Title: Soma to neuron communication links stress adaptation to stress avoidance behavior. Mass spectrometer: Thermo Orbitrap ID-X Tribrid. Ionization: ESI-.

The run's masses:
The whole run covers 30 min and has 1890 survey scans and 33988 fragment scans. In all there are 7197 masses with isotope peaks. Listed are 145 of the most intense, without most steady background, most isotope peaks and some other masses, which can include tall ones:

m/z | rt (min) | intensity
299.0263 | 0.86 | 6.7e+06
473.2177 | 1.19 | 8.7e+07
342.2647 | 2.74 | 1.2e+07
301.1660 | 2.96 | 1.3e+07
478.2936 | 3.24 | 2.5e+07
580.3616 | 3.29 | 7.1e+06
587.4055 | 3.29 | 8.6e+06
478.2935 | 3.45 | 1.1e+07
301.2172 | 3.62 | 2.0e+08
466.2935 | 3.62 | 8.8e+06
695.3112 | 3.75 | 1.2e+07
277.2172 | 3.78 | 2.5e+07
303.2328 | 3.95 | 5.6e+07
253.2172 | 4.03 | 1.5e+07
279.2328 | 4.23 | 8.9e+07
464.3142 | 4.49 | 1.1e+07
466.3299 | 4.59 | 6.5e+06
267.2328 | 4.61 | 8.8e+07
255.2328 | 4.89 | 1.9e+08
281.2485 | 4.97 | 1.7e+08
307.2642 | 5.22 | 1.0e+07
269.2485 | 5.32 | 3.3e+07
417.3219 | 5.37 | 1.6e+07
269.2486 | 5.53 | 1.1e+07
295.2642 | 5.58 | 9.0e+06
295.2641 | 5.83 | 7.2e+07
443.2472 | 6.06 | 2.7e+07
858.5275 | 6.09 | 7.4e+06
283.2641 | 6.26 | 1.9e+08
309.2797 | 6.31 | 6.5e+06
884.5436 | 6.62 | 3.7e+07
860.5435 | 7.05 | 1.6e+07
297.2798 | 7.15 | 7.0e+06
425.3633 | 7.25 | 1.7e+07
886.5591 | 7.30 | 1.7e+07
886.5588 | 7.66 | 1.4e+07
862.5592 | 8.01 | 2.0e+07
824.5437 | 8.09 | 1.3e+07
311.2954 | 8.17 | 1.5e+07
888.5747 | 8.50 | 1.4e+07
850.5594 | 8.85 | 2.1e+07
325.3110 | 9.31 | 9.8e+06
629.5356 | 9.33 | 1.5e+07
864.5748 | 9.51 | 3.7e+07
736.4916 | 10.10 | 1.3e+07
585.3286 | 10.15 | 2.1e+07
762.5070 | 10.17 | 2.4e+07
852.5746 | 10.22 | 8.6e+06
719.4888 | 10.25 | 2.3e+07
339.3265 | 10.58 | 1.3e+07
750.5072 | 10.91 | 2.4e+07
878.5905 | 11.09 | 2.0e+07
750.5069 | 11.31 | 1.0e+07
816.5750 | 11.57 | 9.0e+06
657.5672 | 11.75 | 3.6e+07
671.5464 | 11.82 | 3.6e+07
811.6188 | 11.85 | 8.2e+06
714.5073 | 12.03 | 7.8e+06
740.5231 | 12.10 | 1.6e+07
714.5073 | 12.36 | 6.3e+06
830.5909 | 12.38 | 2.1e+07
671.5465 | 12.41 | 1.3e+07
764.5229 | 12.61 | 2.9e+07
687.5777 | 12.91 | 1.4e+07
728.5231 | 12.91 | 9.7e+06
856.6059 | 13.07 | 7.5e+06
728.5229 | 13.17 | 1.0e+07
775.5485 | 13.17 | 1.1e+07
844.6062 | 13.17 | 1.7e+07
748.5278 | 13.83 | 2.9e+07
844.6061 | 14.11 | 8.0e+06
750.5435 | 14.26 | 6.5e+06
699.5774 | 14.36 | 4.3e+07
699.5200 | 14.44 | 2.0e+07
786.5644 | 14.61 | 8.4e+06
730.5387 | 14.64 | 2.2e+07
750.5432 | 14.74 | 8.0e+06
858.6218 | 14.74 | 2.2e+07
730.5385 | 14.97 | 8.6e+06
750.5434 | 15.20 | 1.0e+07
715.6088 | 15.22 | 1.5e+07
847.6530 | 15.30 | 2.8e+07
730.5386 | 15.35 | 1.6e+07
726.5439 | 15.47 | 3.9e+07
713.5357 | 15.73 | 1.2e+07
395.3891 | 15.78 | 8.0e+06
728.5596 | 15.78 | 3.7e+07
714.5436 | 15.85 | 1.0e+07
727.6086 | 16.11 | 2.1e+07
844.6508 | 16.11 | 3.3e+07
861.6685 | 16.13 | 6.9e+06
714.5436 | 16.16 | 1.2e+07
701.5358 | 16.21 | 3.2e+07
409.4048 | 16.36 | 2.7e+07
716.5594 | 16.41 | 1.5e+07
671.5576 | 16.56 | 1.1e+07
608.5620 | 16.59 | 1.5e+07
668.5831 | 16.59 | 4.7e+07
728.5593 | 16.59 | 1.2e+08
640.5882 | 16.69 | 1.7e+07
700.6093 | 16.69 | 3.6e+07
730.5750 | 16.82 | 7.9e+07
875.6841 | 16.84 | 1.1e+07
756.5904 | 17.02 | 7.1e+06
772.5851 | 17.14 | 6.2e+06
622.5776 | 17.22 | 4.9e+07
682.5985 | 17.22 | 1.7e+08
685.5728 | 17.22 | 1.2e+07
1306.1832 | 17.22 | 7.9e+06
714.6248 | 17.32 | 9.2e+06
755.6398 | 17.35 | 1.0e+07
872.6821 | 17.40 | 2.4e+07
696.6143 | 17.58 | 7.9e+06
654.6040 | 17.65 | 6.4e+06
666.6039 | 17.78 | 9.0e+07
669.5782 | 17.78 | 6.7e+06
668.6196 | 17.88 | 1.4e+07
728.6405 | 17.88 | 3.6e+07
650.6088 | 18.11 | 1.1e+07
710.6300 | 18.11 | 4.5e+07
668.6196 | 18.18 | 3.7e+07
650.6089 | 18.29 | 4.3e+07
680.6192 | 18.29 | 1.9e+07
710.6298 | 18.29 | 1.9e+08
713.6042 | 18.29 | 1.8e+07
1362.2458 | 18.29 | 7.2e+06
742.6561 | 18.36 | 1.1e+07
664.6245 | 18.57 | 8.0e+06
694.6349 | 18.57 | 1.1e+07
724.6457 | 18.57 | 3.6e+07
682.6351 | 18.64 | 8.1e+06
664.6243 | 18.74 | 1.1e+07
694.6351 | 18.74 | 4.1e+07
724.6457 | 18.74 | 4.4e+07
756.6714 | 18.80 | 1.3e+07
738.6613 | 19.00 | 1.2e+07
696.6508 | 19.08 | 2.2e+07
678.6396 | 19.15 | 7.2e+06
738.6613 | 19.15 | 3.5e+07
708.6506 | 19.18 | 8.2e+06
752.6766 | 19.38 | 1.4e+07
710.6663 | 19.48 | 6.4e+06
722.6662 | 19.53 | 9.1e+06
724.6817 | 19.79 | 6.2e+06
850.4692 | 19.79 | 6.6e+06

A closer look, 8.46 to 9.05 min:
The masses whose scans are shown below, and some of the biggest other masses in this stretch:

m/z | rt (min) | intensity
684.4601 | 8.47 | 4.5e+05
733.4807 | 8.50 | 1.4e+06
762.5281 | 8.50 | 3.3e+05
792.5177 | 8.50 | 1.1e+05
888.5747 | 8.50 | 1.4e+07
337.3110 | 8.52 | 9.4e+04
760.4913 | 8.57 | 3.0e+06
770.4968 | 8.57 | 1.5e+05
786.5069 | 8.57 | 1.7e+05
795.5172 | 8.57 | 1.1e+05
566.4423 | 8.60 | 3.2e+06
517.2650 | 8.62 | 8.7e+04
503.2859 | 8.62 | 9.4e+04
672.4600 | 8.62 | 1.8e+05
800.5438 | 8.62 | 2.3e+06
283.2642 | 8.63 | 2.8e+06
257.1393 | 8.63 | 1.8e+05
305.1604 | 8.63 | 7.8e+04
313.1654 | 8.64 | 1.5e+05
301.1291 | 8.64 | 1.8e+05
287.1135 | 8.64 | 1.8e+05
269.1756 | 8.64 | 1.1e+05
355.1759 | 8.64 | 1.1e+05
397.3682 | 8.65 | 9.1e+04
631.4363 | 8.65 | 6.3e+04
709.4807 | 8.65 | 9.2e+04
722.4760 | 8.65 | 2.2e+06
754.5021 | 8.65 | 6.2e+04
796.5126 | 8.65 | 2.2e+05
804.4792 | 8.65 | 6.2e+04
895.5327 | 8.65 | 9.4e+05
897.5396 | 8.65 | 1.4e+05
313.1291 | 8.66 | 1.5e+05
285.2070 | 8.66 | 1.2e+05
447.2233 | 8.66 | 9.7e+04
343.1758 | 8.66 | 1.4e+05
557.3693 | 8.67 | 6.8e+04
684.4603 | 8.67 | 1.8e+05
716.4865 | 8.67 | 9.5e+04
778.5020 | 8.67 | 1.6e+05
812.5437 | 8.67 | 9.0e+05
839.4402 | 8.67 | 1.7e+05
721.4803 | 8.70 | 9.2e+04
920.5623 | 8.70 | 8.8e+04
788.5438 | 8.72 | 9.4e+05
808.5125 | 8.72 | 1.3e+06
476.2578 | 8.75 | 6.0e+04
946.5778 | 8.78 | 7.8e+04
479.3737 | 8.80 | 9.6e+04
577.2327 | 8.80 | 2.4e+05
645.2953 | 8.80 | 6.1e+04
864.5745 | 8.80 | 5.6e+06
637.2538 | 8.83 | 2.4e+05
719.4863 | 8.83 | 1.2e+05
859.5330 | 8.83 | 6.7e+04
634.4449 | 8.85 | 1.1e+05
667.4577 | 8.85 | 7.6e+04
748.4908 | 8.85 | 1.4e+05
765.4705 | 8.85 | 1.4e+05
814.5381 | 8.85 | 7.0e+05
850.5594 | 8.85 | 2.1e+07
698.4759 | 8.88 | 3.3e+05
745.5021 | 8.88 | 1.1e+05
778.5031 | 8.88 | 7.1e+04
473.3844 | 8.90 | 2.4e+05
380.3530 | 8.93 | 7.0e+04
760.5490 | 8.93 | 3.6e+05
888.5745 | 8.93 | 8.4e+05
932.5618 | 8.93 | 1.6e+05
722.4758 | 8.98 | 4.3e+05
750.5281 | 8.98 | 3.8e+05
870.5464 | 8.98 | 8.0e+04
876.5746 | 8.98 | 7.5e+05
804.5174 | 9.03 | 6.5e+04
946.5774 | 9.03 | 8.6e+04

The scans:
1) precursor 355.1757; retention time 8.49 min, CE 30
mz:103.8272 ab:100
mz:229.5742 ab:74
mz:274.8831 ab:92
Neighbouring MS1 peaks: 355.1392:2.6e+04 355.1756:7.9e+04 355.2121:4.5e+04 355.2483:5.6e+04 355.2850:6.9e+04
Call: Ion formula probably C18H27O7-. This scan alone may not settle the call. The spectrum may be mixed.

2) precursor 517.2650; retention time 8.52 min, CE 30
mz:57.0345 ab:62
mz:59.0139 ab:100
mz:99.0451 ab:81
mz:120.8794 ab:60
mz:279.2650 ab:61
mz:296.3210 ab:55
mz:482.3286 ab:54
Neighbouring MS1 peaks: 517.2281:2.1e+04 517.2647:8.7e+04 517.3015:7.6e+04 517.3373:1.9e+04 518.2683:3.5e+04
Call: Ion formula probably C25H41O11-. This scan alone may not settle the call. Estimated probability 0.77. The spectrum may be mixed.
Peak formulas, by exact mass:
- 99.0451: C5H7O2-
- 59.0139: C2H3O2-
- 57.0345: C3H5O-

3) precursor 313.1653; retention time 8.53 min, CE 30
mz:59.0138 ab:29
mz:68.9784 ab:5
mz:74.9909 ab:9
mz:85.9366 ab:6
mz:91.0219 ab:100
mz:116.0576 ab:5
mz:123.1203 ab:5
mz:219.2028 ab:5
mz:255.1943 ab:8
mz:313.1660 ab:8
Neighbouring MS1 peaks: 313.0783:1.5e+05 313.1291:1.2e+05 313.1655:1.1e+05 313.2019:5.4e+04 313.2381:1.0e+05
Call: Ion formula probably C16H25O6-. This scan alone may not settle the call. Some main peaks are unassigned, so the spectrum may be mixed. The spectrum may be mixed.

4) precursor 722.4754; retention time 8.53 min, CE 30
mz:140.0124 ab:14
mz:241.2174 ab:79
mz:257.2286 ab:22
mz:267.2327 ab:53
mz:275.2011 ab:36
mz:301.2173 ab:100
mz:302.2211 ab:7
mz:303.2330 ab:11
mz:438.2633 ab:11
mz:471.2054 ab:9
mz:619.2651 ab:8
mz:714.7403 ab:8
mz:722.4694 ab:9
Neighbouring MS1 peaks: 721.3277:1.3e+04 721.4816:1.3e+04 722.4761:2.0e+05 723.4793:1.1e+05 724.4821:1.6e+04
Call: [M-H]- of PE 35:5, C40H70NO8P (rule-based lipid annotation).
Peak formulas, by exact mass:
- 722.4694: precursor
- 438.2633: C20H41NO7P-
- 303.2330: C20H31O2-
- 301.2173: C20H29O2-
- 275.2011: C18H27O2-
- 267.2327: C17H31O2-
- 241.2174: C15H29O2-
- 140.0124: C2H7NO4P-

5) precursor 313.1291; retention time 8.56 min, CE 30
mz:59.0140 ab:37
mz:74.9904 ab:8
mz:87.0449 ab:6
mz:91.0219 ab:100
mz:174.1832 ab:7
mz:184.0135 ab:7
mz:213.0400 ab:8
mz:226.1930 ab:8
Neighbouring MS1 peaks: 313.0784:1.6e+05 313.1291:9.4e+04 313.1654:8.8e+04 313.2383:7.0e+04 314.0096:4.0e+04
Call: Ion formula probably C15H21O7-. This scan alone may not settle the call. Some main peaks are unassigned, so the spectrum may be mixed. The spectrum may be mixed.

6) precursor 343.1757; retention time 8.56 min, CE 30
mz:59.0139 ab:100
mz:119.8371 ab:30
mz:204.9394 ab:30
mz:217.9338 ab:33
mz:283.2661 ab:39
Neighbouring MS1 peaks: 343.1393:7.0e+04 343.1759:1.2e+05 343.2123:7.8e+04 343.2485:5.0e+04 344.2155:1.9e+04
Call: Ion formula probably C17H27O7-. The spectrum may be mixed.

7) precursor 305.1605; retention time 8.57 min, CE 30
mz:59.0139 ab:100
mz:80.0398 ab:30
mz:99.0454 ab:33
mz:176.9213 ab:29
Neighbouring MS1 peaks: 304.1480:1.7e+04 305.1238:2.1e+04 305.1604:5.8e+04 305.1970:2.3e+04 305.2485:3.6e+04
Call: Ion formula probably C14H25O7-. Estimated probability 0.77. The spectrum may be mixed.
Peak formulas, by exact mass:
- 99.0454: C5H7O2-
- 59.0139: C2H3O2-

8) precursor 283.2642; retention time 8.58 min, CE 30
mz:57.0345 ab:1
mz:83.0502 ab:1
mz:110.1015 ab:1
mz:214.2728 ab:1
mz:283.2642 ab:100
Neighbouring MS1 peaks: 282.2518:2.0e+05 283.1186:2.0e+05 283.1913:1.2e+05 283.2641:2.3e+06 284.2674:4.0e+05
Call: Composition C18H35O2-; not identified further. Possibly formed in the source. Estimated probability 0.91.
Peak formulas, by exact mass:
- 283.2642: precursor
- 83.0502: C5H7O-
- 57.0345: C3H5O-

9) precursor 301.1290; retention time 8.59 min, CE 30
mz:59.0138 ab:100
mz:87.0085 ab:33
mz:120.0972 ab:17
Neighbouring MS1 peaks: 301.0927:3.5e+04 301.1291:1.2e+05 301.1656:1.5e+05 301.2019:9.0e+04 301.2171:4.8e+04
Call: Ion formula probably C14H21O7-. Estimated probability 0.75. The spectrum may be mixed.
Peak formulas, by exact mass:
- 87.0085: C3H3O3-
- 59.0138: C2H3O2-

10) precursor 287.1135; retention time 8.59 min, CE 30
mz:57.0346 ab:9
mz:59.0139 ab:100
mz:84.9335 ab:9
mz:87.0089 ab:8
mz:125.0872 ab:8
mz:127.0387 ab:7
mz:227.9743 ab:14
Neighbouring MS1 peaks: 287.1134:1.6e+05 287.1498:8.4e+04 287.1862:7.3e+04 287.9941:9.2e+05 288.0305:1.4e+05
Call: Ion formula probably C13H19O7-. Estimated probability 0.56. The spectrum may be mixed.
Peak formulas, by exact mass:
- 87.0089: C3H3O3-
- 59.0139: C2H3O2-
- 57.0346: C3H5O-

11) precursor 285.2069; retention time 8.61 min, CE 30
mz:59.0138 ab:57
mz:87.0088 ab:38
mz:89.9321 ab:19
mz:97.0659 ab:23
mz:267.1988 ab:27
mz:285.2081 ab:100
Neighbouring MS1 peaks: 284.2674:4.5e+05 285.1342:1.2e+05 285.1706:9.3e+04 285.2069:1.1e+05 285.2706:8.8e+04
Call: Composition C16H29O4-; not identified further. Estimated probability 1.00.
Peak formulas, by exact mass:
- 285.2081: precursor
- 97.0659: C6H9O-
- 87.0088: C3H3O3-
- 59.0138: C2H3O2-

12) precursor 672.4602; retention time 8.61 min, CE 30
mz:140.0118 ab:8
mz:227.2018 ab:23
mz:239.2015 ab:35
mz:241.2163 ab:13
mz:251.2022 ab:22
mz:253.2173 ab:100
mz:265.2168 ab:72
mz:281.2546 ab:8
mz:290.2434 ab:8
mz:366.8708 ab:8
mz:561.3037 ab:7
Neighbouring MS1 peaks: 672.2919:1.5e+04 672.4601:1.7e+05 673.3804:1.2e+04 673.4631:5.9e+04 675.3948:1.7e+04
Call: Fragments are those of a phosphatidylethanolamine. Mass fits PE 31:2, C36H68NO8P, as [M-H]-. Only the total of carbons and double bonds is known.
Peak formulas, by exact mass:
- 265.2168: C17H29O2-
- 253.2173: C16H29O2-
- 251.2022: C16H27O2-
- 241.2163: C15H29O2-
- 239.2015: C15H27O2-
- 227.2018: C14H27O2-
- 140.0118: C2H7NO4P-

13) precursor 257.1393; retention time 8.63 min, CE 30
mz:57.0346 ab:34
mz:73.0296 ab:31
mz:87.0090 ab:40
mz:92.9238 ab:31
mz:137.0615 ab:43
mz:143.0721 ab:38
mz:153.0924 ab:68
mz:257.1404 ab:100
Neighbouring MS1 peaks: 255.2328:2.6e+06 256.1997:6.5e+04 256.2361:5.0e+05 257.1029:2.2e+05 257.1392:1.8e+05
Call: Composition C13H21O5-; not identified further. Estimated probability 0.96.
Peak formulas, by exact mass:
- 257.1404: precursor
- 153.0924: C9H13O2-
- 143.0721: C7H11O3-
- 137.0615: C8H9O2-
- 87.0090: C3H3O3-
- 73.0296: C3H5O2-
- 57.0346: C3H5O-

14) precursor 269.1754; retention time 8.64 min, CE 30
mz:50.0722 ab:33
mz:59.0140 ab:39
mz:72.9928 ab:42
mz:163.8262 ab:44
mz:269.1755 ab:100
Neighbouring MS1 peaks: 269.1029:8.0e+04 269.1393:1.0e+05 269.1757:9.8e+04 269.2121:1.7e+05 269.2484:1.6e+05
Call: C15H25O4-; most likely C15H26O4 as [M-H]-. No structure assigned. Estimated probability 0.73. The spectrum may be mixed.
Peak formulas, by exact mass:
- 269.1755: precursor
- 72.9928: C2HO3-
- 59.0140: C2H3O2-

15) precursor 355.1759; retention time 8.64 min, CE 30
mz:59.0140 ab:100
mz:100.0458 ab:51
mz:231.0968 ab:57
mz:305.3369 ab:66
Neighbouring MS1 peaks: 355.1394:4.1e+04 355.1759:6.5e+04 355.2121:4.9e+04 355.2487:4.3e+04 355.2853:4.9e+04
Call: Ion formula probably C18H27O7-. This scan alone may not settle the call. The spectrum may be mixed.

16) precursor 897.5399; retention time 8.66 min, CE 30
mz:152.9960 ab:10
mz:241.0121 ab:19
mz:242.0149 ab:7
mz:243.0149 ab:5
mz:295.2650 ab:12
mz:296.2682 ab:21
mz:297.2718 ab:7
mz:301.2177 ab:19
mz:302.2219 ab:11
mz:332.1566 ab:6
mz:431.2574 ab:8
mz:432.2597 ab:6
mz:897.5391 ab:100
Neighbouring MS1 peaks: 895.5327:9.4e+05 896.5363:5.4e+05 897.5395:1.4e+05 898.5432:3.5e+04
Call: Ion formula probably C48H80O13P-. The selected precursor is its M+2 isotope peak. Estimated probability 0.83.

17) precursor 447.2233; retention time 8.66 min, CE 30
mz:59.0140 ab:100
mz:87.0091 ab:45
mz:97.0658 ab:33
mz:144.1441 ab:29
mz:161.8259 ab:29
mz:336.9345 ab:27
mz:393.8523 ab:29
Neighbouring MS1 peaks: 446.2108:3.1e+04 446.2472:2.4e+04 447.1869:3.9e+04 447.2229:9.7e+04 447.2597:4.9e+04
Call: Ion formula probably C21H35O10-. Estimated probability 0.82. The spectrum may be mixed.
Peak formulas, by exact mass:
- 97.0658: C6H9O-
- 87.0091: C3H3O3-
- 59.0140: C2H3O2-

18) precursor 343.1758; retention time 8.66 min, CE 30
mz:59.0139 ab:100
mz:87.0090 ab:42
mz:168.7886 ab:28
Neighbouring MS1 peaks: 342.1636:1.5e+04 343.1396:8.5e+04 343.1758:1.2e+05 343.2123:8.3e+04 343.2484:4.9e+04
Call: Composition C17H27O7-; not identified further. Estimated probability 0.94.
Peak formulas, by exact mass:
- 87.0090: C3H3O3-
- 59.0139: C2H3O2-

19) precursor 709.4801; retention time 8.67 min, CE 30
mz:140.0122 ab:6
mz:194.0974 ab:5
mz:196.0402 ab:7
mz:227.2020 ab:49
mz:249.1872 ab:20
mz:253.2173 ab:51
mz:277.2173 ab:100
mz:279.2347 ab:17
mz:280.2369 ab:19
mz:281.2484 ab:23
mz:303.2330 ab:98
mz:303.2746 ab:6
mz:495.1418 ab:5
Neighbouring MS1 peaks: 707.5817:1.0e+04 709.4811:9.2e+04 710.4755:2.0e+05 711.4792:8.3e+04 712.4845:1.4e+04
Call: C40H70O8P-; most likely C40H71O8P as [M-H]-. No structure assigned. Estimated probability 0.97. Class: Glycerophospholipids.
Chance of each structure for C40H71O8P [M-H]-:
- CCC=CCC=CCC=CCCCCCCCC(=O)OC(COC(=O)CCCCCCCC=CCCCCCCCC)COP(=O)(O)OC 0.10
- CCC=CCC=CCC=CCCCCCCCC(=O)OC(COC(=O)CCCCCCCC=CCCCCCCC)COP(=O)(O)OCC 0.03
- something else 0.87
Peak formulas, by exact mass:
- 303.2330: C20H31O2-
- 281.2484: C18H33O2-
- 277.2173: C18H29O2-
- 253.2173: C16H29O2-
- 227.2020: C14H27O2-

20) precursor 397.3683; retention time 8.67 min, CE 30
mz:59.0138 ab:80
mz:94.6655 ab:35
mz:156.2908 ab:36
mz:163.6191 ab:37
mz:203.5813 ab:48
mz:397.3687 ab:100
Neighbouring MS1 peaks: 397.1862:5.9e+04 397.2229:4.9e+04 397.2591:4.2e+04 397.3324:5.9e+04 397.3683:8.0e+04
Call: Composition C25H49O3-; not identified further. This scan alone may not settle the call. The spectrum may be mixed.

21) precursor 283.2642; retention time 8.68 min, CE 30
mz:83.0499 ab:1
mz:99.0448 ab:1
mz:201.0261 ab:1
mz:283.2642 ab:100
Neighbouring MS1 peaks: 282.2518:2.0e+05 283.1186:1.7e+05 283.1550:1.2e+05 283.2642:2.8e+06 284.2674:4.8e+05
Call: Composition C18H35O2-; not identified further. Possibly formed in the source. Estimated probability 0.96.
Peak formulas, by exact mass:
- 283.2642: precursor
- 99.0448: C5H7O2-
- 83.0499: C5H7O-

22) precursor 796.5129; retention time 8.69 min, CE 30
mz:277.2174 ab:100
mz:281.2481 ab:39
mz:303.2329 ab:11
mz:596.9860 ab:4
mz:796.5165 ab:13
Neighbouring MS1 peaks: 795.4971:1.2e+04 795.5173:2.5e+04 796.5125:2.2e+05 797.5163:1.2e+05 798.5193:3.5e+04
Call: Ion formula probably C43H75NO10P-. Estimated probability 0.65. Class: Glycerophospholipids.
Peak formulas, by exact mass:
- 796.5165: precursor
- 303.2329: C20H31O2-
- 281.2481: C18H33O2-
- 277.2174: C18H29O2-

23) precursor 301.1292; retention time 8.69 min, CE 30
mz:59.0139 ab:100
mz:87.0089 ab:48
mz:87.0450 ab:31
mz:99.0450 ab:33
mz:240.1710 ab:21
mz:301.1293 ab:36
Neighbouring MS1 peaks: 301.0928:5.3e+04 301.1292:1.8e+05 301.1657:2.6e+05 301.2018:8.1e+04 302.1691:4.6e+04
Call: Composition C14H21O7-; not identified further. Estimated probability 0.99.
Peak formulas, by exact mass:
- 301.1293: precursor
- 99.0450: C5H7O2-
- 87.0450: C4H7O2-
- 87.0089: C3H3O3-
- 59.0139: C2H3O2-

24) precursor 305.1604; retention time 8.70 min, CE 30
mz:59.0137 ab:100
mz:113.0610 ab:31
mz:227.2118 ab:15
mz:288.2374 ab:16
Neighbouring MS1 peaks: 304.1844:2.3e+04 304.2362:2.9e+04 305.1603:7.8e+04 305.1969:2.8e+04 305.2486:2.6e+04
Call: Ion formula probably C14H25O7-. Estimated probability 0.82.
Peak formulas, by exact mass:
- 113.0610: C6H9O2-
- 59.0137: C2H3O2-

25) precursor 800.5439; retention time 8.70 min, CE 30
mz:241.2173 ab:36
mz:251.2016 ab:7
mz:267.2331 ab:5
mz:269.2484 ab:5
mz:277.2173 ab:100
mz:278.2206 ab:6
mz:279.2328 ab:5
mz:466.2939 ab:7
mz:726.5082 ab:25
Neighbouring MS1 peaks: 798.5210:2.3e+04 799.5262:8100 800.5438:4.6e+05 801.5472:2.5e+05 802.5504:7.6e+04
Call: Lipid: PC 15:0_18:3 (C41H76NO8P, [M+CH3COO]-). Double-bond positions are not determined.
Peak formulas, by exact mass:
- 726.5082: C40H73NO8P- (C3H6O2 lost)
- 466.2939: C22H45NO7P-
- 279.2328: C18H31O2-
- 277.2173: C18H29O2-
- 269.2484: C17H33O2-
- 267.2331: C17H31O2-
- 251.2016: C16H27O2-
- 241.2173: C15H29O2-

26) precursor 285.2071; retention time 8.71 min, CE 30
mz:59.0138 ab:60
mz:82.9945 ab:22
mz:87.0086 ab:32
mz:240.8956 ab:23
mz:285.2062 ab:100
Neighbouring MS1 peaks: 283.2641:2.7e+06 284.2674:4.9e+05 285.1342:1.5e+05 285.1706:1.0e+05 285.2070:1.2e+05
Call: Composition C16H29O4-; not identified further. Estimated probability 0.90.
Peak formulas, by exact mass:
- 285.2062: precursor
- 87.0086: C3H3O3-
- 59.0138: C2H3O2-

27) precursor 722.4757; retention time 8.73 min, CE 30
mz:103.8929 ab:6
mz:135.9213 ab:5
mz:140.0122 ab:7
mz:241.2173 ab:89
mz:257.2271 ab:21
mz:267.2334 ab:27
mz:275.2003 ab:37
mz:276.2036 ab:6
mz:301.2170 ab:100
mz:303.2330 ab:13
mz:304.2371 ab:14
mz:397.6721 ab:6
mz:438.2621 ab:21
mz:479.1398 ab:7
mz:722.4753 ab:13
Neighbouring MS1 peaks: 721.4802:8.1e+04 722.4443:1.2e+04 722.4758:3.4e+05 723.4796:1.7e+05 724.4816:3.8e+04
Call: [M-H]- of PE 15:0_20:5, C40H70NO8P (rule-based lipid annotation).
Peak formulas, by exact mass:
- 722.4753: precursor
- 438.2621: C20H41NO7P-
- 303.2330: C20H31O2-
- 301.2170: C20H29O2-
- 267.2334: C17H31O2-
- 257.2271: C19H29-
- 241.2173: C15H29O2-
- 140.0122: C2H7NO4P-

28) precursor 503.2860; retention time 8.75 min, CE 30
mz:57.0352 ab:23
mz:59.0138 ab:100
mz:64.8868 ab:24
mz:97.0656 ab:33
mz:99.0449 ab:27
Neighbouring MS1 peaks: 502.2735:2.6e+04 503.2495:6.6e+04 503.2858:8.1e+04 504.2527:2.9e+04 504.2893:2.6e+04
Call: Ion formula probably C25H43O10-. Another ion of the same compound would help confirm this. Estimated probability 0.59. The spectrum may be mixed.
Peak formulas, by exact mass:
- 99.0449: C5H7O2-
- 97.0656: C6H9O-
- 59.0138: C2H3O2-
- 57.0352: C3H5O-

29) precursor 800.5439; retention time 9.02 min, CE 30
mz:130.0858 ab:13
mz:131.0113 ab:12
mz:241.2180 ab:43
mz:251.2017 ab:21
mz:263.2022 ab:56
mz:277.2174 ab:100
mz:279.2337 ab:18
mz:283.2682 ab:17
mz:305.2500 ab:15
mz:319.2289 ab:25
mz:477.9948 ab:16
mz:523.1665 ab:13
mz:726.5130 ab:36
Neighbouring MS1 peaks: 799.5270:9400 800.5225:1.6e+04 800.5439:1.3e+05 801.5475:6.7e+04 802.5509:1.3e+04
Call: Ion formula probably C43H79NO10P-. Estimated probability 0.89.
Peak formulas, by exact mass:
- 279.2337: C18H31O2-
- 277.2174: C18H29O2-
- 263.2022: C17H27O2-
- 251.2017: C16H27O2-
- 241.2180: C15H29O2-
- 131.0113: CH8O5P-

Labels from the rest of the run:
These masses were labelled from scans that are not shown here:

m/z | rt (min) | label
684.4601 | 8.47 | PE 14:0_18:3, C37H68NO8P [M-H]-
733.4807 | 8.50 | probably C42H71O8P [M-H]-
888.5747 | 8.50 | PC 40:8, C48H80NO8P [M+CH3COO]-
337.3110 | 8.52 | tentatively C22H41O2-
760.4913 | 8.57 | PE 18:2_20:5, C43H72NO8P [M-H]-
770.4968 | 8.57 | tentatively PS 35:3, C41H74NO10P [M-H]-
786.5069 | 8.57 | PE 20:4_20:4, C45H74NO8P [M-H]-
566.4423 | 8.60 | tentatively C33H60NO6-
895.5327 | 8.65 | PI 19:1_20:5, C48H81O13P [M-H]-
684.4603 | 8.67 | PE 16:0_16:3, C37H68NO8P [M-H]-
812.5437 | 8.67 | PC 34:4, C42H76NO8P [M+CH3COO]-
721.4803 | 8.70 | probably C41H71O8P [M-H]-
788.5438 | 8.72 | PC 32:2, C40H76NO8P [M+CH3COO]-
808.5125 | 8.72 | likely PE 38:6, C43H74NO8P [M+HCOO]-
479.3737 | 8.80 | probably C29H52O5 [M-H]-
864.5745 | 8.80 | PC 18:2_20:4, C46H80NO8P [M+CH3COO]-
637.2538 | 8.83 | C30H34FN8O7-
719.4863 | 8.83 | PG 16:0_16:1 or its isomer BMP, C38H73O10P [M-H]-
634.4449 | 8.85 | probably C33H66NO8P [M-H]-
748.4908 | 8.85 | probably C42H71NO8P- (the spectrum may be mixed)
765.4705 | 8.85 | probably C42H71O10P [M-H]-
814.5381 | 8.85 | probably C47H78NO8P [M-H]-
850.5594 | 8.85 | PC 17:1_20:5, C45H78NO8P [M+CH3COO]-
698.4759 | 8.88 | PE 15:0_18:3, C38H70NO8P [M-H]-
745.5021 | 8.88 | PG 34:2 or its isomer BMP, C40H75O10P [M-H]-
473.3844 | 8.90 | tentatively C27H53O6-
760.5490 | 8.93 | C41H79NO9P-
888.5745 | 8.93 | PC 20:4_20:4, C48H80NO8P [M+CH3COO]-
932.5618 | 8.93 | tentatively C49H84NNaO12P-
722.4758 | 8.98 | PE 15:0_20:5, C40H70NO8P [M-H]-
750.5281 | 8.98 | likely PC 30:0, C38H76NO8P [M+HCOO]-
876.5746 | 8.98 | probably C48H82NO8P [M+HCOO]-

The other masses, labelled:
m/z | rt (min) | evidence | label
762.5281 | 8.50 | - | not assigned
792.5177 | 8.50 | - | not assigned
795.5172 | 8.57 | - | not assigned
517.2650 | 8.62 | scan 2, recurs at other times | tentatively C25H41O11- (the spectrum may be mixed) (perhaps background, or a peak's tail)
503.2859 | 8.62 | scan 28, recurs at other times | tentatively C25H43O10- (the spectrum may be mixed) (perhaps background, or a peak's tail)
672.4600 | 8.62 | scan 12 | PE 31:2, C36H68NO8P [M-H]-
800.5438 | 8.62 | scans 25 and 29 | PC 15:0_18:3, C41H76NO8P [M+CH3COO]-
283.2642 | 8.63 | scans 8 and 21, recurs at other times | C18H35O2- (perhaps background, or a peak's tail)
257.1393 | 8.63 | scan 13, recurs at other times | C13H21O5- (perhaps background, or a peak's tail)
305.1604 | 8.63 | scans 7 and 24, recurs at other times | tentatively C14H25O7- (the spectrum may be mixed) (perhaps background, or a peak's tail)
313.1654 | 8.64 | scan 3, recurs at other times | tentatively C16H25O6- (the spectrum may be mixed) (perhaps background, or a peak's tail)
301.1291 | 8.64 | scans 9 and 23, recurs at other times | tentatively C14H21O7- (the spectrum may be mixed) (perhaps background, or a peak's tail)
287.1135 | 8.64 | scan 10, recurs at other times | tentatively C13H19O7- (the spectrum may be mixed) (perhaps background, or a peak's tail)
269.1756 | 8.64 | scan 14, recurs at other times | probably C15H26O4 [M-H]- (the spectrum may be mixed) (perhaps background, or a peak's tail)
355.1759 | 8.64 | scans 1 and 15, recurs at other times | tentatively C18H27O7- (the spectrum may be mixed) (perhaps background, or a peak's tail)
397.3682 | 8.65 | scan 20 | probably C25H49O3- (the spectrum may be mixed)
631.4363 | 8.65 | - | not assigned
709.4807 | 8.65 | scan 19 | probably C40H71O8P [M-H]-
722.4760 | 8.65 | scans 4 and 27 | PE 35:5, C40H70NO8P [M-H]-
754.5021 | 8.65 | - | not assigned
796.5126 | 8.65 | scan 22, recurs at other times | tentatively C43H75NO10P- (perhaps background, or a peak's tail)
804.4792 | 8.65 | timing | probably [M-H+CH3COONa]- of the molecule that gives 722.4760 (PE 35:5)
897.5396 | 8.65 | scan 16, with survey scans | probably an isotope peak of 895.5327
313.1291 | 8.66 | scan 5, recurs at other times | tentatively C15H21O7- (the spectrum may be mixed) (perhaps background, or a peak's tail)
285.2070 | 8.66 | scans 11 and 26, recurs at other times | C16H29O4- (perhaps background, or a peak's tail)
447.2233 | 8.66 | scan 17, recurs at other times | tentatively C21H35O10- (the spectrum may be mixed) (perhaps background, or a peak's tail)
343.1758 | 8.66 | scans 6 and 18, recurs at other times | tentatively C17H27O7- (the spectrum may be mixed) (perhaps background, or a peak's tail)
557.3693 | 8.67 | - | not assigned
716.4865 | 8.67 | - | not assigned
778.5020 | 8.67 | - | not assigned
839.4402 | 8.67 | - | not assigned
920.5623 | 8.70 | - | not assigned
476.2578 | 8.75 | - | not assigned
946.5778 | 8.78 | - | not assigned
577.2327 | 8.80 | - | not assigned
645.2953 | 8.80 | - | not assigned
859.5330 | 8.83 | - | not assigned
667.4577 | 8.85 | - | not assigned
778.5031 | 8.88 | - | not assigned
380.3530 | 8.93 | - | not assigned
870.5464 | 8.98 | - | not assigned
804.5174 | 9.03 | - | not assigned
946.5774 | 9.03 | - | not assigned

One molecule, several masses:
- At 8.65 min, 2 masses probably come from one molecule, PE 35:5 (C40H70NO8P): 722.4760 [M-H]- and 804.4792 [M-H+CH3COONa]-.